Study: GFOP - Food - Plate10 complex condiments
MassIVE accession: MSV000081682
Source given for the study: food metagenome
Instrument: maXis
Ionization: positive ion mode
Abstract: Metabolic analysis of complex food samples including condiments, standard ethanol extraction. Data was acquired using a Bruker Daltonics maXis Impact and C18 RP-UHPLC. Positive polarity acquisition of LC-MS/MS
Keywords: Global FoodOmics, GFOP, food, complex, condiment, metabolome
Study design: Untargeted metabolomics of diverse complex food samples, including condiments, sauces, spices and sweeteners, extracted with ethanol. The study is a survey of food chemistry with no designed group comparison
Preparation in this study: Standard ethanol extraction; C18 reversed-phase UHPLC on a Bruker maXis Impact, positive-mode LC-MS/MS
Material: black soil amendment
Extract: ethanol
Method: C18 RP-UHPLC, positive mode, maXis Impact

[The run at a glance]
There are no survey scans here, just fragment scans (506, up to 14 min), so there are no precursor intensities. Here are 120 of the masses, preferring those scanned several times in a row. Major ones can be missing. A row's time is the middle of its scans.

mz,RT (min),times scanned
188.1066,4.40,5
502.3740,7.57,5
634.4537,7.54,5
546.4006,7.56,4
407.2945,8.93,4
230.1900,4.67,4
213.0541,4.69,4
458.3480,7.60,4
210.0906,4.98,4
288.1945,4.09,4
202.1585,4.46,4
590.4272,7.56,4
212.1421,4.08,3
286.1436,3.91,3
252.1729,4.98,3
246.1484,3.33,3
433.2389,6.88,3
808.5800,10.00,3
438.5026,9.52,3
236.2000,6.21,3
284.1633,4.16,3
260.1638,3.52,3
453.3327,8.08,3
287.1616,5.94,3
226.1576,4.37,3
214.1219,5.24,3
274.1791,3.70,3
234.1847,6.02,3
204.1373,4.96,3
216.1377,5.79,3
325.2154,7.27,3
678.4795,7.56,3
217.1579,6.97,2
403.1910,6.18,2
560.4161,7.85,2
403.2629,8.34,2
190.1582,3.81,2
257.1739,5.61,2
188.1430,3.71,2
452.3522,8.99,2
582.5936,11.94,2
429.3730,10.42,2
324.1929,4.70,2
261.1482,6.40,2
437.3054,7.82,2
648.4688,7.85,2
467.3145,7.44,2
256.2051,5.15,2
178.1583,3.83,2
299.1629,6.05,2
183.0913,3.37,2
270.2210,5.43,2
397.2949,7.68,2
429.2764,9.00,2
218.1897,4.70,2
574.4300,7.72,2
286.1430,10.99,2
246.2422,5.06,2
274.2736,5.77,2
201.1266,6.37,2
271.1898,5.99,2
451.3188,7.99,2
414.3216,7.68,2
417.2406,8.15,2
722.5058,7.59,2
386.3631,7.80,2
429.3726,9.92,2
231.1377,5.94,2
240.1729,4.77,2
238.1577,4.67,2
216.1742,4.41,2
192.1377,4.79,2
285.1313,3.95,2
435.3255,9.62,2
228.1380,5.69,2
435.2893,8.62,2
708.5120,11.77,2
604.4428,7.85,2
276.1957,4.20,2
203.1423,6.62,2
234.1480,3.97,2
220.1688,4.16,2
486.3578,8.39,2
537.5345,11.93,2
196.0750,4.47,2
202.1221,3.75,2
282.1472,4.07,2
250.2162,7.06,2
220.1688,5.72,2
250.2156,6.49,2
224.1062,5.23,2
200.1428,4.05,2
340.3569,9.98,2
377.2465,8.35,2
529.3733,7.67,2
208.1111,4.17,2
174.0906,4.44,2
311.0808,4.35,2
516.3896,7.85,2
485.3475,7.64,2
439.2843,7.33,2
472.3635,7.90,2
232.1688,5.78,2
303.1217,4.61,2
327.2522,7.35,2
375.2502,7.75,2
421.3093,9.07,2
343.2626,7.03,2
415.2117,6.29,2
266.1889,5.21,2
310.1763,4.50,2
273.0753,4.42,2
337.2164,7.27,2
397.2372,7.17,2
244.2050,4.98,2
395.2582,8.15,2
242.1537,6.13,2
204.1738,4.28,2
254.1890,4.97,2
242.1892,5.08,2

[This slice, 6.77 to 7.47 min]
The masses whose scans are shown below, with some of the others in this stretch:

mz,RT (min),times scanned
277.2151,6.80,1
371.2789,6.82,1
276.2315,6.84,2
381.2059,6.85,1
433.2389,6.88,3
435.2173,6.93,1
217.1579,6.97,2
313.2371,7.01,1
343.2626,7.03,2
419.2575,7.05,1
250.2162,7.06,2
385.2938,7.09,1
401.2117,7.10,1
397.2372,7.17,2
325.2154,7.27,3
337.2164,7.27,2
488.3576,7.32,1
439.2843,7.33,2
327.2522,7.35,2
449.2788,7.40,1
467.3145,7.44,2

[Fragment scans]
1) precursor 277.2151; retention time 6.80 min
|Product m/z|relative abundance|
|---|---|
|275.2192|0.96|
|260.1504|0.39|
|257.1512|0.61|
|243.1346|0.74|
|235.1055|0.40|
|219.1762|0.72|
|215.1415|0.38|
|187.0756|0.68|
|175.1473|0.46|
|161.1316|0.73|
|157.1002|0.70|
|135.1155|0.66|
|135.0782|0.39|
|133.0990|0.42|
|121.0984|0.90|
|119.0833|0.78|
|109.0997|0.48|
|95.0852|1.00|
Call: Ion formula probably C18H29O2+. A better scan would help confirm this.

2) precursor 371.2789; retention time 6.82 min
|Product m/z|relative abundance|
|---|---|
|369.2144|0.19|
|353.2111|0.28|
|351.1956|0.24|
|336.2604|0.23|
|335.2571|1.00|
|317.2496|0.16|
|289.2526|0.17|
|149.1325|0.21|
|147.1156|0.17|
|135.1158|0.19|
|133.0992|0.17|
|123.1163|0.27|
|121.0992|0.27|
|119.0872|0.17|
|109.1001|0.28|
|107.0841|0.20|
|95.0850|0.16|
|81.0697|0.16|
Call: Ion formula probably C21H39O5+.

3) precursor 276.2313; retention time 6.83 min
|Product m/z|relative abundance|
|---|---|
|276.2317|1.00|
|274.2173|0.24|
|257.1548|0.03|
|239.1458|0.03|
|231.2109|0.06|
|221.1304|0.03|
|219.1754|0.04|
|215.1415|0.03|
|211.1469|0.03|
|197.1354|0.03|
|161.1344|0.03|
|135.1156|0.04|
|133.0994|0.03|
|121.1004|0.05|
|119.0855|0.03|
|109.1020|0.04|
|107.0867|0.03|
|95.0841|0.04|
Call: Ion formula probably C18H30NO+.

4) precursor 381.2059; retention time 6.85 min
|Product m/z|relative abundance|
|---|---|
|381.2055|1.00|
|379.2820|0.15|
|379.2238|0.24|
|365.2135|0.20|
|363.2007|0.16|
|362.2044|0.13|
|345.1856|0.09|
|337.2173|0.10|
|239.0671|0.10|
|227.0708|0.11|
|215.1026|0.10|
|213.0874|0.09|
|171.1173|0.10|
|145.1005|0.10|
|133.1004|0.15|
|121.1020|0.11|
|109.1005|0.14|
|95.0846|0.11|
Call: Ion formula probably C24H29O4+.

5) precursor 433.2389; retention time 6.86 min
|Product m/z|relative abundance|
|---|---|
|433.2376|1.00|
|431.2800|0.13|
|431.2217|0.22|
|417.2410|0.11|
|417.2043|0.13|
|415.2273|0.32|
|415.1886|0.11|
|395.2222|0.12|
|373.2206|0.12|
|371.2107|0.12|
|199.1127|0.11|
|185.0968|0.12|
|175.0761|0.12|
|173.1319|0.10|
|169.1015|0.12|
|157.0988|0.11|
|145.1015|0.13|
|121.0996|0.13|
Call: Neutral losses: H2O to 415.2273. Low-mass fragments fit 173.1319 C13H17+, 169.1015 C13H13+, 145.1015 C11H13+.

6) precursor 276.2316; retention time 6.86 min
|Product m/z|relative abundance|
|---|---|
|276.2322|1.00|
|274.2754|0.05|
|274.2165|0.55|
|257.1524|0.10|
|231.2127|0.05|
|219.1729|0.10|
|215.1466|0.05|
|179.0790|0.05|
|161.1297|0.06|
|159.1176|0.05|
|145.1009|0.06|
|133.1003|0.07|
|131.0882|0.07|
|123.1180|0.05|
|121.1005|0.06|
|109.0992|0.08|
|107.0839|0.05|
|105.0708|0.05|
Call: Ion formula probably C18H30NO+.

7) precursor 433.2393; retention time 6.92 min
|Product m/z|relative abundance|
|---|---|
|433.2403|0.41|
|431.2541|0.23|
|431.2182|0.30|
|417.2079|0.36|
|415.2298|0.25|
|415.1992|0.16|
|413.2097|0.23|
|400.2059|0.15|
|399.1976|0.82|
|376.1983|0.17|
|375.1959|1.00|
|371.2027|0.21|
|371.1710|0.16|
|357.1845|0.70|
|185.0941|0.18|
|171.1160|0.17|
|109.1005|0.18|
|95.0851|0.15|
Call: Neutral losses: H2O to 415.2298. Low-mass fragments fit 171.1160 C13H15+, 109.1005 C8H13+, 95.0851 C7H11+.

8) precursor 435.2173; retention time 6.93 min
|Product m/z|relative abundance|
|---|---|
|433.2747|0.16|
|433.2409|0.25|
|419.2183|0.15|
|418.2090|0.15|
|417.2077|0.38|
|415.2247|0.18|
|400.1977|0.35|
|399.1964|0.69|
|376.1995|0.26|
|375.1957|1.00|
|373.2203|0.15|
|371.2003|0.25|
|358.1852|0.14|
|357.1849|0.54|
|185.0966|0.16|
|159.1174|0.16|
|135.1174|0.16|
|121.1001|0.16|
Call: Ion formula probably C27H31O5+. Confidence 0.61.
Fragment ions:
417.2077 C27H29O4+ (H2O lost)
399.1964 C27H27O3+ (2 H2O lost)
375.1957 C25H27O3+ (C2H4O2 lost)
371.2003 C26H27O2+ (CH2O2 + H2O lost)
357.1849 C25H25O2+ (C2H6O3 lost)
185.0966 C13H13O+
159.1174 C12H15+
135.1174 C10H15+
121.1001 C9H13+

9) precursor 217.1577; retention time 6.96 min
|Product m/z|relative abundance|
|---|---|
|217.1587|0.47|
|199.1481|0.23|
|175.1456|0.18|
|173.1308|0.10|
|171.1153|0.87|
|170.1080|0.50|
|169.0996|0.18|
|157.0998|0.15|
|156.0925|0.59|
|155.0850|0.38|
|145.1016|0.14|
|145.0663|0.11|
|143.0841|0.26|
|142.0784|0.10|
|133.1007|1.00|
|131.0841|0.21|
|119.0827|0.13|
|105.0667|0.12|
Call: Ion formula C15H21O+; adduct and structure open. Confidence 0.92.
Fragment ions:
217.1587 C15H21O+ precursor
199.1481 C15H19+ (H2O lost)
170.1080 C13H14+•
156.0925 C12H12+•
155.0850 C12H11+
145.1016 C11H13+ (C4H8O lost)
133.1007 C10H13+ (C5H8O lost)

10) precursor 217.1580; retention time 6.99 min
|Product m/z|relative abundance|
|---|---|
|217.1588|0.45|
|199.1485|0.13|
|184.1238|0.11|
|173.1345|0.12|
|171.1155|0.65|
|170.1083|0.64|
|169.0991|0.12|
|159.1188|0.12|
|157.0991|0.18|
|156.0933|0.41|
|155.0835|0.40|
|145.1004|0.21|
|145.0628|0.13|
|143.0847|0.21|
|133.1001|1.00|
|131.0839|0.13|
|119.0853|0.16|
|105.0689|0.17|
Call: Ion formula C15H21O+; adduct and structure open. Confidence 0.92.
Fragment ions:
217.1588 C15H21O+ precursor
199.1485 C15H19+ (H2O lost)
184.1238 C14H16+•
170.1083 C13H14+•
156.0933 C12H12+•
145.1004 C11H13+ (C4H8O lost)
143.0847 C11H11+ (C4H10O lost)
133.1001 C10H13+ (C5H8O lost)
119.0853 C9H11+ (C6H10O lost)
105.0689 C8H9+

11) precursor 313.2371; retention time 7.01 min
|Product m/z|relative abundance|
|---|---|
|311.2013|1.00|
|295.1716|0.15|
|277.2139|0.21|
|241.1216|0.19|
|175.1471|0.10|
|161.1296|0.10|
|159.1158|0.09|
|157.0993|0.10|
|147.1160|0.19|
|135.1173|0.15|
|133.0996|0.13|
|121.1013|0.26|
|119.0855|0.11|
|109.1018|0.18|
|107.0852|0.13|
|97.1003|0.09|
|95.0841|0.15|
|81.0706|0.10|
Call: C18H33O4+; most likely C18H32O4 as [M+H]+. No structure assigned.

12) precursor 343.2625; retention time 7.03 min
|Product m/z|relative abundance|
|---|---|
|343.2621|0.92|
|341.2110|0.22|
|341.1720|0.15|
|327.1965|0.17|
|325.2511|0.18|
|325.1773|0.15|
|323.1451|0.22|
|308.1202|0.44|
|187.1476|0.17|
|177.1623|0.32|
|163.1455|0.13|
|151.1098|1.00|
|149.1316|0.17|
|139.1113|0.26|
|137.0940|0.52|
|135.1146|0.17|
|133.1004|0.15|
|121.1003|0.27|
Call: Neutral losses: H2O to 325.2511. Low-mass fragments fit 149.1316 C11H17+, 133.1004 C10H13+, 121.1003 C9H13+.

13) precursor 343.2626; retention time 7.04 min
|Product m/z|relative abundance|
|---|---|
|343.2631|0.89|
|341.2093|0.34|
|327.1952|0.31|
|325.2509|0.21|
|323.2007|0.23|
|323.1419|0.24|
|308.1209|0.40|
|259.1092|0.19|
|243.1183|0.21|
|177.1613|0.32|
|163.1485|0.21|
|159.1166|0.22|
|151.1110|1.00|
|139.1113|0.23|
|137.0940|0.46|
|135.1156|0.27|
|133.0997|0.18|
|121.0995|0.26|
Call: Neutral losses: H2O to 325.2509. Low-mass fragments fit 163.1485 C12H19+, 159.1166 C12H15+.

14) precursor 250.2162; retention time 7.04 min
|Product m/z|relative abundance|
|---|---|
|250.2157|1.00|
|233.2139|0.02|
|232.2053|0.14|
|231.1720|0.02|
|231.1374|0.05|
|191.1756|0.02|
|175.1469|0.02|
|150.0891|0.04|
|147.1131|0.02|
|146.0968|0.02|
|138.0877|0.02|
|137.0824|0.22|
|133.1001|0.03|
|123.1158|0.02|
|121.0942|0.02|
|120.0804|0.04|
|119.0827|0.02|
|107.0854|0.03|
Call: Ion formula probably C16H28NO+. Confidence 0.84.
Fragment ions:
250.2157 C16H28NO+ precursor
232.2053 C16H26N+ (H2O lost)
175.1469 C13H19+ (C3H9NO lost)
137.0824 C8H11NO+•
133.1001 C10H13+
123.1158 C9H15+
120.0804 C8H10N+
107.0854 C8H11+

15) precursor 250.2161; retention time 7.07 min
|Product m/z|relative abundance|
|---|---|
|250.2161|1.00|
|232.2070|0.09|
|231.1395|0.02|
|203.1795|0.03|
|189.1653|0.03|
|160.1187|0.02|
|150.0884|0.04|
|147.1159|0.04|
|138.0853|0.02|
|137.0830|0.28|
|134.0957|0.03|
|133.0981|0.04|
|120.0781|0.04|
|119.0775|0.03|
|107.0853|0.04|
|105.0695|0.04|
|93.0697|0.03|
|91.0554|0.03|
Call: Ion formula C16H28NO+; adduct and structure open. Confidence 0.97.
Fragment ions:
250.2161 C16H28NO+ precursor
232.2070 C16H26N+ (H2O lost)
203.1795 C15H23+ (CH5NO lost)
147.1159 C11H15+
137.0830 C8H11NO+•
134.0957 C9H12N+
107.0853 C8H11+
105.0695 C8H9+
93.0697 C7H9+

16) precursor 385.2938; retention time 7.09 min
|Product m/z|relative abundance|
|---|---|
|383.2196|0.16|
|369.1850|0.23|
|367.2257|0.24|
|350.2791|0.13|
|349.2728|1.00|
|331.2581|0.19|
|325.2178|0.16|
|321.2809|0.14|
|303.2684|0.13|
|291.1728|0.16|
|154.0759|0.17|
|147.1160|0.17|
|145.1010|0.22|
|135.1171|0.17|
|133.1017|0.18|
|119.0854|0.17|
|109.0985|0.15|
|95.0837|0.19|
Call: Ion formula probably C22H41O5+.

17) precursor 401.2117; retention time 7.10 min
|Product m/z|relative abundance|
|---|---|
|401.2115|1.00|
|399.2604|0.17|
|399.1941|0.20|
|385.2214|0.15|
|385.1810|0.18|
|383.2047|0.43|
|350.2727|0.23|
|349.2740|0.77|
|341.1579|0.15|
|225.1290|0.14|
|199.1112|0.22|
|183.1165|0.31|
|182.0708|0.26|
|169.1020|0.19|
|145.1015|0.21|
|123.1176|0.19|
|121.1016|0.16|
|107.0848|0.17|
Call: Low-mass fragments fit 169.1020 C13H13+, 145.1015 C11H13+, 123.1176 C9H15+, 121.1016 C9H13+, 107.0848 C8H11+.

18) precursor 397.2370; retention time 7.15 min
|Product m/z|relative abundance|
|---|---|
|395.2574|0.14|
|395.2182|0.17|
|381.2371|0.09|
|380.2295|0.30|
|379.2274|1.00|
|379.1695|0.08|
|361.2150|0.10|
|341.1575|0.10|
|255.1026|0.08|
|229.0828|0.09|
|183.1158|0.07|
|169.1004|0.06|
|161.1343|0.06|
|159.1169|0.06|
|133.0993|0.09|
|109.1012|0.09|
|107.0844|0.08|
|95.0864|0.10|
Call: Ion formula probably C25H33O4+. Confidence 0.84.
Fragment ions:
379.2274 C25H31O3+ (H2O lost)
361.2150 C25H29O2+ (2 H2O lost)
255.1026 C16H15O3+
183.1158 C14H15+
169.1004 C13H13+
159.1169 C12H15+
109.1012 C8H13+
107.0844 C8H11+
95.0864 C7H11+

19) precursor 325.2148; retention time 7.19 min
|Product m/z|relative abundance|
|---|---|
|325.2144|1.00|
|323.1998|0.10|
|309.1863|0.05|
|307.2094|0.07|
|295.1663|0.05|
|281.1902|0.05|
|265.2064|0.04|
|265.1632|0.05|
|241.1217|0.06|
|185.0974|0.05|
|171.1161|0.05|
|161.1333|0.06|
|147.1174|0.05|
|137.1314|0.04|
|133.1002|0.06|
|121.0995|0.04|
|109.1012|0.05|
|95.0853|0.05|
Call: Ion formula probably C22H29O2+. A better scan would help confirm this.

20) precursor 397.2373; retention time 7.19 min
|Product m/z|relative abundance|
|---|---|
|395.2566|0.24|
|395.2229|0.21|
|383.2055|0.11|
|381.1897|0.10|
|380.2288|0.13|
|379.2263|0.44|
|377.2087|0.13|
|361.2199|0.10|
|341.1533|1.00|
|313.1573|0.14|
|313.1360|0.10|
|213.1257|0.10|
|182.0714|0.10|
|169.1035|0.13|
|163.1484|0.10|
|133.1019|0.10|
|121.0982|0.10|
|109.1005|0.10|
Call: Ion formula probably C25H33O4+.

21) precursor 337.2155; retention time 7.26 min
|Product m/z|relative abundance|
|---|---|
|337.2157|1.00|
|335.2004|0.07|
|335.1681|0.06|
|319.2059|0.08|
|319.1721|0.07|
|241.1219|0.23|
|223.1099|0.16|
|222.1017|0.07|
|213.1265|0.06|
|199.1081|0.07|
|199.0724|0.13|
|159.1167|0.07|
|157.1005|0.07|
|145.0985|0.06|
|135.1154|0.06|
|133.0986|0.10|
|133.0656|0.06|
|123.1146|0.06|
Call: Neutral losses: H2O to 319.2059. Low-mass fragments fit 159.1167 C12H15+, 157.1005 C12H13+.

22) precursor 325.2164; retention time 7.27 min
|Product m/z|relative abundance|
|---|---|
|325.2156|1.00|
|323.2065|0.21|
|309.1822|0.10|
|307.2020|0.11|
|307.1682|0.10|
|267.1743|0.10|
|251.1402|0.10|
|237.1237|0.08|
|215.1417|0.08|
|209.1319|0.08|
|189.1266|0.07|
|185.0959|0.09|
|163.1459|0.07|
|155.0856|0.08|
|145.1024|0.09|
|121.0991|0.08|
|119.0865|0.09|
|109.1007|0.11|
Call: Ion formula C22H29O2+; adduct and structure open.

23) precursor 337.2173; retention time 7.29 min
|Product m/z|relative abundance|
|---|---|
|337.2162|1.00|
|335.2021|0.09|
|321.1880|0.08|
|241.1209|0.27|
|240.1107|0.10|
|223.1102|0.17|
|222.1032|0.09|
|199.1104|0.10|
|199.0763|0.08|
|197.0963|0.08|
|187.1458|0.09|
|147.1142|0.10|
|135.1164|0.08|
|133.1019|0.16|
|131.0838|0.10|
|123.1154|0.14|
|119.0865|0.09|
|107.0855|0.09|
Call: Formula candidates: C23H29O2+ 0.93. Assuming C23H29O2+: fragment formulas: 241.1209 C16H17O2+, 223.1102 C16H15O+, 199.1104 C14H15O+, 199.0763 C13H11O2+, 197.0963 C14H13O+, 135.1164 C10H15+, 133.1019 C10H13+, 107.0855 C8H11+.

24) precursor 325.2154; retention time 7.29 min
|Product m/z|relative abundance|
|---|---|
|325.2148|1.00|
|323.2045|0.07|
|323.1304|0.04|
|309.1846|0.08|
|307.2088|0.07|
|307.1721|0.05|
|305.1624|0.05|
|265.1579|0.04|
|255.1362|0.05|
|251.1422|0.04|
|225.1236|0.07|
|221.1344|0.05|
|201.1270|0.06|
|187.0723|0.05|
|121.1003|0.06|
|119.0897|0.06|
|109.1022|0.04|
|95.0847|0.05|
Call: Ion formula probably C22H29O2+.

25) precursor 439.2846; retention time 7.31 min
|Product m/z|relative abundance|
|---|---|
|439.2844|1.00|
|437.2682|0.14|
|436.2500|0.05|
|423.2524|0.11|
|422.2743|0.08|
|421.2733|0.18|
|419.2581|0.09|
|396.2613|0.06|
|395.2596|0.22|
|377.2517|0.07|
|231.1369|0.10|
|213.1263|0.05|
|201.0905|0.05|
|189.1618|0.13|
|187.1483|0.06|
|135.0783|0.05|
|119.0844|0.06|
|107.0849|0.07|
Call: Ion formula C28H39O4+; adduct and structure open.

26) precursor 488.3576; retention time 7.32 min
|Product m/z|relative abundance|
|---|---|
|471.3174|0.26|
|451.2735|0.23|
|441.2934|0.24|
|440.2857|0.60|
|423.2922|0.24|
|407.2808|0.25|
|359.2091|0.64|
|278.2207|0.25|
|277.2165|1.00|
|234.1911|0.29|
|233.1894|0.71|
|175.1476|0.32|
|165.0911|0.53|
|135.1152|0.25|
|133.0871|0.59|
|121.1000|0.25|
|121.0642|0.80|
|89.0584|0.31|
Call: Ion formula probably C26H50NO7+.

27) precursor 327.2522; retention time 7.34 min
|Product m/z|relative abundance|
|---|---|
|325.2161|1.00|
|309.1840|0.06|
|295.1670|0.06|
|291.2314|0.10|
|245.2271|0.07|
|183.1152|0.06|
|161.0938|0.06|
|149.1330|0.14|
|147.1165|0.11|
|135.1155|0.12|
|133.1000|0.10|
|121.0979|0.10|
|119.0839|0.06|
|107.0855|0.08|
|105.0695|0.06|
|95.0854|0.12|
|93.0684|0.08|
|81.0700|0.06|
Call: Ion formula probably C19H35O4+. Much of the strong signal is not assigned to this ion.

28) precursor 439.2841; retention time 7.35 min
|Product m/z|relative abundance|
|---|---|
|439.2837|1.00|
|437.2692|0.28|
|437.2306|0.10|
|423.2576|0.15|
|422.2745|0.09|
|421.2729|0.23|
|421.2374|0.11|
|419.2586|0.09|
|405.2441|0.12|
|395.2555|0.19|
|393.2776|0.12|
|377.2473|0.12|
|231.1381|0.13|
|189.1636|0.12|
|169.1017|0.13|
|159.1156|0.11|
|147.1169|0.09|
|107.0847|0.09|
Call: Ion formula C28H39O4+; adduct and structure open. Confidence 0.96.
Fragment ions:
439.2837 C28H39O4+ precursor
421.2729 C28H37O3+ (H2O lost)
405.2441 C27H33O3+
395.2555 C26H35O3+ (C2H4O lost)
393.2776 C27H37O2+ (CH2O2 lost)
377.2473 C26H33O2+ (C2H6O2 lost)
231.1381 C15H19O2+
189.1636 C14H21+
169.1017 C13H13+
147.1169 C11H15+
107.0847 C8H11+

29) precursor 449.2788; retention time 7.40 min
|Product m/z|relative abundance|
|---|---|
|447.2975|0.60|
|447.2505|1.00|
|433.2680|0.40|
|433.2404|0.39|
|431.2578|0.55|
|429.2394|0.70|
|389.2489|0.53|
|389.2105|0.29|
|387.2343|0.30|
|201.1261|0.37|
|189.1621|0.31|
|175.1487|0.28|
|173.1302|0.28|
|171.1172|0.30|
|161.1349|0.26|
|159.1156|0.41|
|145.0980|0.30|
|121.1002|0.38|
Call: Low-mass fragments fit 171.1172 C13H15+.

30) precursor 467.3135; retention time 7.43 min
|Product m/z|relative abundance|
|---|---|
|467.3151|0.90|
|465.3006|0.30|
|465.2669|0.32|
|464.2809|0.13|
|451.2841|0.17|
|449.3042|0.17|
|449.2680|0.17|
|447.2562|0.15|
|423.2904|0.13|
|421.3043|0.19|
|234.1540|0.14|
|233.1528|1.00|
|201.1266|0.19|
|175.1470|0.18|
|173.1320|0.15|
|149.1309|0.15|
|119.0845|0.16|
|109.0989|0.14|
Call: Ion formula probably C30H43O4+. A better scan would help confirm this.

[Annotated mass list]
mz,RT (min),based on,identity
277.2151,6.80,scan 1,tentatively C18H29O2+
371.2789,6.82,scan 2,tentatively C21H39O5+
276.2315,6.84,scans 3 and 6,tentatively C18H30NO+
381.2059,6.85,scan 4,tentatively C24H29O4+
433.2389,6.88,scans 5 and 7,no label
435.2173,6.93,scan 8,tentatively C27H31O5+
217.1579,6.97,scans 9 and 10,C15H21O+
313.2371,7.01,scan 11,probably C18H32O4 [M+H]+
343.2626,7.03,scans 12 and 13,no label
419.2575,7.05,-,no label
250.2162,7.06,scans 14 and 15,tentatively C16H28NO+
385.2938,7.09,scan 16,tentatively C22H41O5+
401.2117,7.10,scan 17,no label
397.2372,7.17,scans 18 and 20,tentatively C25H33O4+
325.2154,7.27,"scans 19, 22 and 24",tentatively C22H29O2+
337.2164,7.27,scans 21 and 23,no label
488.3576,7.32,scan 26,tentatively C26H50NO7+
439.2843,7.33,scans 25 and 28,probably C28H39O4+
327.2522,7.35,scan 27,tentatively C19H35O4+ (the spectrum may be mixed)
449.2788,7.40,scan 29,no label
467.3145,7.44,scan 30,tentatively C30H43O4+